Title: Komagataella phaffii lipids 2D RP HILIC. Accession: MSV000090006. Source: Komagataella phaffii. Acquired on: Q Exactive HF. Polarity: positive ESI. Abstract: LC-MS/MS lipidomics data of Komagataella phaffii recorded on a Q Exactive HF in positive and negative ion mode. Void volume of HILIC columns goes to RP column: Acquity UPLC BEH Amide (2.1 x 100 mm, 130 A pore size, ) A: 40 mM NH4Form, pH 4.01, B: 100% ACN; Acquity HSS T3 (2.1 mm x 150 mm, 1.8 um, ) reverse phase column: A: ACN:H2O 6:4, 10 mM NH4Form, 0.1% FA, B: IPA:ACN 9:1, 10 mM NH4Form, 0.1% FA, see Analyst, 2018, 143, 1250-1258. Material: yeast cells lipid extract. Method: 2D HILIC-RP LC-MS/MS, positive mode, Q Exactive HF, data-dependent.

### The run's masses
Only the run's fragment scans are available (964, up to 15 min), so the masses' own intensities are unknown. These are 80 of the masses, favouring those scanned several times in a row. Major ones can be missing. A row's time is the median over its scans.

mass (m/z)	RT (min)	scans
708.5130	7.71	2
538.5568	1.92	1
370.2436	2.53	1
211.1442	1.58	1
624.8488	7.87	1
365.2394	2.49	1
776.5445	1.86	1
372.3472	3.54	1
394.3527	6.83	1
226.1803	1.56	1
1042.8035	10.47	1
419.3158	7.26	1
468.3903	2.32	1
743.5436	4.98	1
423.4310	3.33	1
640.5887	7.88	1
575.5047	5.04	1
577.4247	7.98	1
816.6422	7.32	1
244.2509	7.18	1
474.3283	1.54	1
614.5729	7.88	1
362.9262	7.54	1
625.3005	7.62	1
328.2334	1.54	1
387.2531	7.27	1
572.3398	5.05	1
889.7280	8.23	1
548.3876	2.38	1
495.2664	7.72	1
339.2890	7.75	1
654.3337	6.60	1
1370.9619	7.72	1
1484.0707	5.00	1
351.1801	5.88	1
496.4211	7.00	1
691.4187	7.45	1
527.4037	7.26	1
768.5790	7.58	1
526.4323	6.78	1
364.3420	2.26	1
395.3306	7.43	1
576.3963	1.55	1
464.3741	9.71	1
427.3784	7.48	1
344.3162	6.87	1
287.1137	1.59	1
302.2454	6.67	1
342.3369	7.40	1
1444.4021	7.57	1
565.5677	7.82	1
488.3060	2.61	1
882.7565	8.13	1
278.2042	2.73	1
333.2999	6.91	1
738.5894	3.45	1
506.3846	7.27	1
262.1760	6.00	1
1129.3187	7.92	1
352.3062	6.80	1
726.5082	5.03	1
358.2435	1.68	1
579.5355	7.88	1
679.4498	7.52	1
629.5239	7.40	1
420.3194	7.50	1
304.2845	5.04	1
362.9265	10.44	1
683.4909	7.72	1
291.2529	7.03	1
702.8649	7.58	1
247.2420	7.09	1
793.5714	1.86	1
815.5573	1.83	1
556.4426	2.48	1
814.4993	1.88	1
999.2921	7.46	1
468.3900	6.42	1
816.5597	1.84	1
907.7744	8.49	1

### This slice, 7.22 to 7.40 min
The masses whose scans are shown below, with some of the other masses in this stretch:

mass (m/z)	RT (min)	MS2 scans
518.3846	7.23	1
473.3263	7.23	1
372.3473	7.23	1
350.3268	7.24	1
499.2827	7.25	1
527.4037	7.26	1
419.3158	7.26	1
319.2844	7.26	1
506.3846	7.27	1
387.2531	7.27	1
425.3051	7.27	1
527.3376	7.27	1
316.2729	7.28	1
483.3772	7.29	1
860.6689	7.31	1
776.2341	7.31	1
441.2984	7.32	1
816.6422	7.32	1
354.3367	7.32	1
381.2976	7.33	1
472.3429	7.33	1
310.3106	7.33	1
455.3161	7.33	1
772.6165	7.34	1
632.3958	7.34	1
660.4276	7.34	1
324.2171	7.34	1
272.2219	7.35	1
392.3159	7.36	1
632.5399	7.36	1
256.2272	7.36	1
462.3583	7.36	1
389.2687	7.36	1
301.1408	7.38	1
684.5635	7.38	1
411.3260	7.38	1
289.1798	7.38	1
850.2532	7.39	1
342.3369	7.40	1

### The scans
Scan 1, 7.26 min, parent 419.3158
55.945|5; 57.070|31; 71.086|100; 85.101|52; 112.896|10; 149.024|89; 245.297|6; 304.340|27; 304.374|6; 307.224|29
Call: Ion C26H43O4+, likely [M+H]+ of C26H42O4; structure open. (p = 0.95). Likely class: Benzene and substituted derivatives.
Peak formulas, by exact mass:
- 57.070 = C4H9+
- 71.086 = C5H11+
- 85.101 = C6H13+
- 149.024 = C8H5O3+

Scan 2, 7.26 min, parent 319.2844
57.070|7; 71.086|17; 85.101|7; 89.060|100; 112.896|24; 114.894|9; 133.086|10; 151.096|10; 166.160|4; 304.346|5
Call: Formula C18H38O4, ion [M+H]+. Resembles Triethylene Glycol Monododecyl Ether (CCCCCCCCCCCCOCCOCCOCCO) but not peak for peak; possibly an isomer. The spectrum does not place double bonds or branches.
Peak formulas, by exact mass:
- 57.070 = C4H9+
- 71.086 = C5H11+
- 85.101 = C6H13+
- 151.096 = C6H15O4+

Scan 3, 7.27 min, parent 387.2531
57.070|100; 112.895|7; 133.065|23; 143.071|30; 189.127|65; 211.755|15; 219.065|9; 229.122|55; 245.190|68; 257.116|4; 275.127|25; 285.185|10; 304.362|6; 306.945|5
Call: Tentative composition C24H35O4+. (p = 0.81).
Peak formulas, by exact mass:
- 57.070 = C4H9+
- 133.065 = C9H9O+
- 143.071 = C7H11O3+
- 189.127 = C13H17O+
- 219.065 = C12H11O4+
- 229.122 = C15H17O2+
- 245.190 = C17H25O+
- 275.127 = C16H19O4+
- 285.185 = C19H25O2+

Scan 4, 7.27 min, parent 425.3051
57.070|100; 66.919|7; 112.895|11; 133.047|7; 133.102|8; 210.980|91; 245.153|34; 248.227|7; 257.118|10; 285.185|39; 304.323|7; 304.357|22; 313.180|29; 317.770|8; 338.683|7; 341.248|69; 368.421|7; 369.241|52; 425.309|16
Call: Tentative composition C28H41O3+. (p = 0.61).
Peak formulas, by exact mass:
- 57.070 = C4H9+
- 133.102 = C10H13+
- 245.153 = C16H21O2+
- 257.118 = C16H17O3+
- 285.185 = C19H25O2+
- 313.180 = C20H25O3+
- 341.248 = C23H33O2+ loss of C5H8O
- 369.241 = C24H33O3+ loss of C4H8
- 425.309 = precursor

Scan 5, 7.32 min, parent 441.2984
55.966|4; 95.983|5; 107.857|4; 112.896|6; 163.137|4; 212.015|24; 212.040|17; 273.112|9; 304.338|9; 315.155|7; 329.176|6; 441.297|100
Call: Elutes with scan 1, and together they fit one molecule, C26H42O4, as [M+H]+ there and [M+Na]+ here. So this ion is probably C26H42NaO4+.

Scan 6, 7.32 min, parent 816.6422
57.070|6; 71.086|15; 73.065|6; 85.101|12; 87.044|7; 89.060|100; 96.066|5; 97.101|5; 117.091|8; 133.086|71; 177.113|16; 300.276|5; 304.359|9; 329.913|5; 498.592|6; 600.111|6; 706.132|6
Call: Ion C42H90NO13+, likely [M+NH4]+ of C42H86O13; structure open. (p = 0.95). Likely class: Organooxygen compounds.
Chance of each structure for C42H86O13 [M+NH4]+:
- CCCCCCCCCCCCCCCCCCOCCOCCOCCOCCOCCOCCOCCOCCOCCOCCOCCOCCO, p=0.49
- other, p=0.51
Peak formulas, by exact mass:
- 57.070 = C4H9+
- 71.086 = C5H11+
- 73.065 = C4H9O+
- 85.101 = C6H13+
- 87.044 = C4H7O2+
- 89.060 = C4H9O2+
- 97.101 = C7H13+
- 117.091 = C6H13O2+
- 133.086 = C6H13O3+
- 177.113 = C8H17O4+

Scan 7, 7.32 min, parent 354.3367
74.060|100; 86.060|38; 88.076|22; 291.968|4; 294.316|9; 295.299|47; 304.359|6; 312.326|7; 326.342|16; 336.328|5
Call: Ion C22H44NO2+, likely [M+H]+ of C22H43NO2; structure open. (p = 0.87).
Peak formulas, by exact mass:
- 74.060 = C3H8NO+
- 86.060 = C4H8NO+
- 88.076 = C4H10NO+
- 294.316 = C20H40N+ loss of C2H4O2
- 295.299 = C20H39O+ loss of C2H5NO
- 312.326 = C20H42NO+ loss of C2H2O
- 326.342 = C21H44NO+ loss of CO
- 336.328 = C22H42NO+ loss of H2O

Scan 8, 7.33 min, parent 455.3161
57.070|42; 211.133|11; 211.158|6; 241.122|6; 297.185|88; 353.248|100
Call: Tentative composition C29H43O4+. (p = 0.53).
Peak formulas, by exact mass:
- 57.070 = C4H9+
- 211.133 = C12H19O3+
- 241.122 = C16H17O2+
- 297.185 = C20H25O2+
- 353.248 = C24H33O2+

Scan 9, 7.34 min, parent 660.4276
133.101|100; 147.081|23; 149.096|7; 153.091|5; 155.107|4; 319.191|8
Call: Small ions: 133.101 C10H13+. Tentative formulas, best first: C41H58NO6+, score 0.39.

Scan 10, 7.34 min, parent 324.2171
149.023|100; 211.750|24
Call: Composition C18H30NO4+; not identified further. (p = 0.98). Likely class: Benzene and substituted derivatives.
Peak formulas, by exact mass:
- 149.023 = C8H5O3+

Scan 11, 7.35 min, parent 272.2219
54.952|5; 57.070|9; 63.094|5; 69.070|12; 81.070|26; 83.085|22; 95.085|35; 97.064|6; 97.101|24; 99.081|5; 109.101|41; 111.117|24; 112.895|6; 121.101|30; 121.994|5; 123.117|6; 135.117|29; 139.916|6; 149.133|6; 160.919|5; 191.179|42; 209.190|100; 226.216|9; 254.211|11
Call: Composition C15H30NO3+; not identified further. (p = 1.00).
Peak formulas, by exact mass:
- 57.070 = C4H9+
- 69.070 = C5H9+
- 81.070 = C6H9+
- 83.085 = C6H11+
- 95.085 = C7H11+
- 97.064 = C6H9O+
- 97.101 = C7H13+
- 99.081 = C6H11O+
- 109.101 = C8H13+
- 111.117 = C8H15+
- 121.101 = C9H13+
- 123.117 = C9H15+
- 135.117 = C10H15+
- 149.133 = C11H17+
- 191.179 = C14H23+
- 209.190 = C14H25O+ loss of CH5NO2
- 226.216 = C14H28NO+ loss of CH2O2
- 254.211 = C15H28NO2+ loss of H2O

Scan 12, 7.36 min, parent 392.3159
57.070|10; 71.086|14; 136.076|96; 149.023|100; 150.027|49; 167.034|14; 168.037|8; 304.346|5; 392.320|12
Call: Small ions: 71.086 C5H11+, 57.070 C4H9+.

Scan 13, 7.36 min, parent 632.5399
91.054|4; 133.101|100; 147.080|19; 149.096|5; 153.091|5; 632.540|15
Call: Small ions: 133.101 C10H13+. Tentative formulas, best first: C36H75NO5P+, score 0.09.

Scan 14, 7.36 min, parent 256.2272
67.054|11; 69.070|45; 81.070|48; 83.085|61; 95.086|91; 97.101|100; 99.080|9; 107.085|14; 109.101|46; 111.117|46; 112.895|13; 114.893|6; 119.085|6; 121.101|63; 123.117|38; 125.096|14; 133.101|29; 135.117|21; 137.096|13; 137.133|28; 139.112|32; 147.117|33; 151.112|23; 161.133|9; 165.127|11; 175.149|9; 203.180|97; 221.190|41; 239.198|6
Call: Composition C15H30NO2+; not identified further. (p = 0.99).
Peak formulas, by exact mass:
- 67.054 = C5H7+
- 69.070 = C5H9+
- 81.070 = C6H9+
- 83.085 = C6H11+
- 95.086 = C7H11+
- 97.101 = C7H13+
- 99.080 = C6H11O+
- 107.085 = C8H11+
- 109.101 = C8H13+
- 111.117 = C8H15+
- 119.085 = C9H11+
- 121.101 = C9H13+
- 123.117 = C9H15+
- 125.096 = C8H13O+
- 133.101 = C10H13+
- 135.117 = C10H15+
- 137.096 = C9H13O+
- 137.133 = C10H17+
- 139.112 = C9H15O+
- 161.133 = C12H17+
- 175.149 = C13H19+
- 203.180 = C15H23+ loss of 2 H2O + NH3
- 221.190 = C15H25O+ loss of H2O + NH3

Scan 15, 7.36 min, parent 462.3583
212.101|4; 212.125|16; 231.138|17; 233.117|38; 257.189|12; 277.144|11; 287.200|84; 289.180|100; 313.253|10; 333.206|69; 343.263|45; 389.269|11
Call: Ion C28H48NO4+, likely [M+NH4]+ of C28H44O4; structure open. (p = 0.83). Likely class: Benzene and substituted derivatives.
Peak formulas, by exact mass:
- 231.138 = C15H19O2+
- 233.117 = C14H17O3+
- 257.189 = C18H25O+
- 277.144 = C16H21O4+
- 287.200 = C19H27O2+
- 289.180 = C18H25O3+
- 313.253 = C22H33O+
- 333.206 = C20H29O4+
- 343.263 = C23H35O2+
- 389.269 = C24H37O4+ loss of C4H11N

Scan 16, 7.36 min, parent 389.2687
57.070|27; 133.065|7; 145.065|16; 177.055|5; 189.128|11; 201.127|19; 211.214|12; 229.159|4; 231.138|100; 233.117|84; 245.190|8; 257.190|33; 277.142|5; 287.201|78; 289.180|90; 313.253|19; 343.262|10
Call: Composition C24H37O4+; not identified further. (p = 0.95).
Peak formulas, by exact mass:
- 57.070 = C4H9+
- 133.065 = C9H9O+
- 145.065 = C10H9O+
- 177.055 = C10H9O3+
- 189.128 = C13H17O+
- 201.127 = C14H17O+
- 229.159 = C16H21O+
- 231.138 = C15H19O2+
- 233.117 = C14H17O3+
- 245.190 = C17H25O+
- 257.190 = C18H25O+
- 287.201 = C19H27O2+
- 289.180 = C18H25O3+
- 313.253 = C22H33O+ loss of C2H4O3
- 343.262 = C23H35O2+ loss of CH2O2

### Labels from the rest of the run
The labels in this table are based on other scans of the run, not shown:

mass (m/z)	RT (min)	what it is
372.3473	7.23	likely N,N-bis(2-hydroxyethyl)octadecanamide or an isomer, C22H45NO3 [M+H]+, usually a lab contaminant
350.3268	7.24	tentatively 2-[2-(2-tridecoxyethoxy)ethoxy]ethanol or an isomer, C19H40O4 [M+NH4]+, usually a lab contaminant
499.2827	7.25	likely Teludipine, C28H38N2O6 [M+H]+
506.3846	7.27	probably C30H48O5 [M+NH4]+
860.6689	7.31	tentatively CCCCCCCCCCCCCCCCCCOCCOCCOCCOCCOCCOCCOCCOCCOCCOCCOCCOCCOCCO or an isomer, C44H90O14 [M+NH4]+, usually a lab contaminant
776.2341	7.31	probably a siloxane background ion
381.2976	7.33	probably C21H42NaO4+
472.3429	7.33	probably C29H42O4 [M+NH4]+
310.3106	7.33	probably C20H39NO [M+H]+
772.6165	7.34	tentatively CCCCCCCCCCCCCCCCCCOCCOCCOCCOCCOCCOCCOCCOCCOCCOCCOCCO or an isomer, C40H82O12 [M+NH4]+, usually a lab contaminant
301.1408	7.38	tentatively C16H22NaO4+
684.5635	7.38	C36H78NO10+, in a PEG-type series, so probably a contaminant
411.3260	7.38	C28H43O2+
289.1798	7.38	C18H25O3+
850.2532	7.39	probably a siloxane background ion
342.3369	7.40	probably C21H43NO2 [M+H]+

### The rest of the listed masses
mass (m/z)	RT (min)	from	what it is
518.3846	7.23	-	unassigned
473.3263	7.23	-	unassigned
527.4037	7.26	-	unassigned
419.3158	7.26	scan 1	probably C26H42O4 [M+H]+
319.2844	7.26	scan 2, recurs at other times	tentatively Triethylene Glycol Monododecyl Ether or an isomer, C18H38O4 [M+H]+, usually a lab contaminant (perhaps background, or a peak's tail)
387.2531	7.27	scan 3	tentatively C24H35O4+
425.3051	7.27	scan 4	tentatively C28H41O3+
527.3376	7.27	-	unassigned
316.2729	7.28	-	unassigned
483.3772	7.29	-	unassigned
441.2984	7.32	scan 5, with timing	probably [M+Na]+ of the molecule that gives 419.3158 (C26H42O4)
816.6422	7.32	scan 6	probably C42H86O13 [M+NH4]+
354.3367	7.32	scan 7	probably C22H43NO2 [M+H]+
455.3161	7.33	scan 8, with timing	probably [M+H]+ of the molecule that gives 472.3429 (C29H42O4)
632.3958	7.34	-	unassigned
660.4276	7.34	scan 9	unassigned
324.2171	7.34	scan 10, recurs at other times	C18H30NO4+ (perhaps background, or a peak's tail)
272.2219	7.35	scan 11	C15H30NO3+
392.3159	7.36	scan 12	unassigned
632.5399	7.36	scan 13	unassigned
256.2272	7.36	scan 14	C15H30NO2+
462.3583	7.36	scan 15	probably C28H44O4 [M+NH4]+
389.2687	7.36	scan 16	C24H37O4+

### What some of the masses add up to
- At 7.26 min, 2 masses probably come from one molecule, C26H42O4: 419.3158 [M+H]+ and 441.2984 [M+Na]+.
- At 7.33 min, 2 masses probably come from one molecule, C29H42O4: 472.3429 [M+NH4]+ and 455.3161 [M+H]+.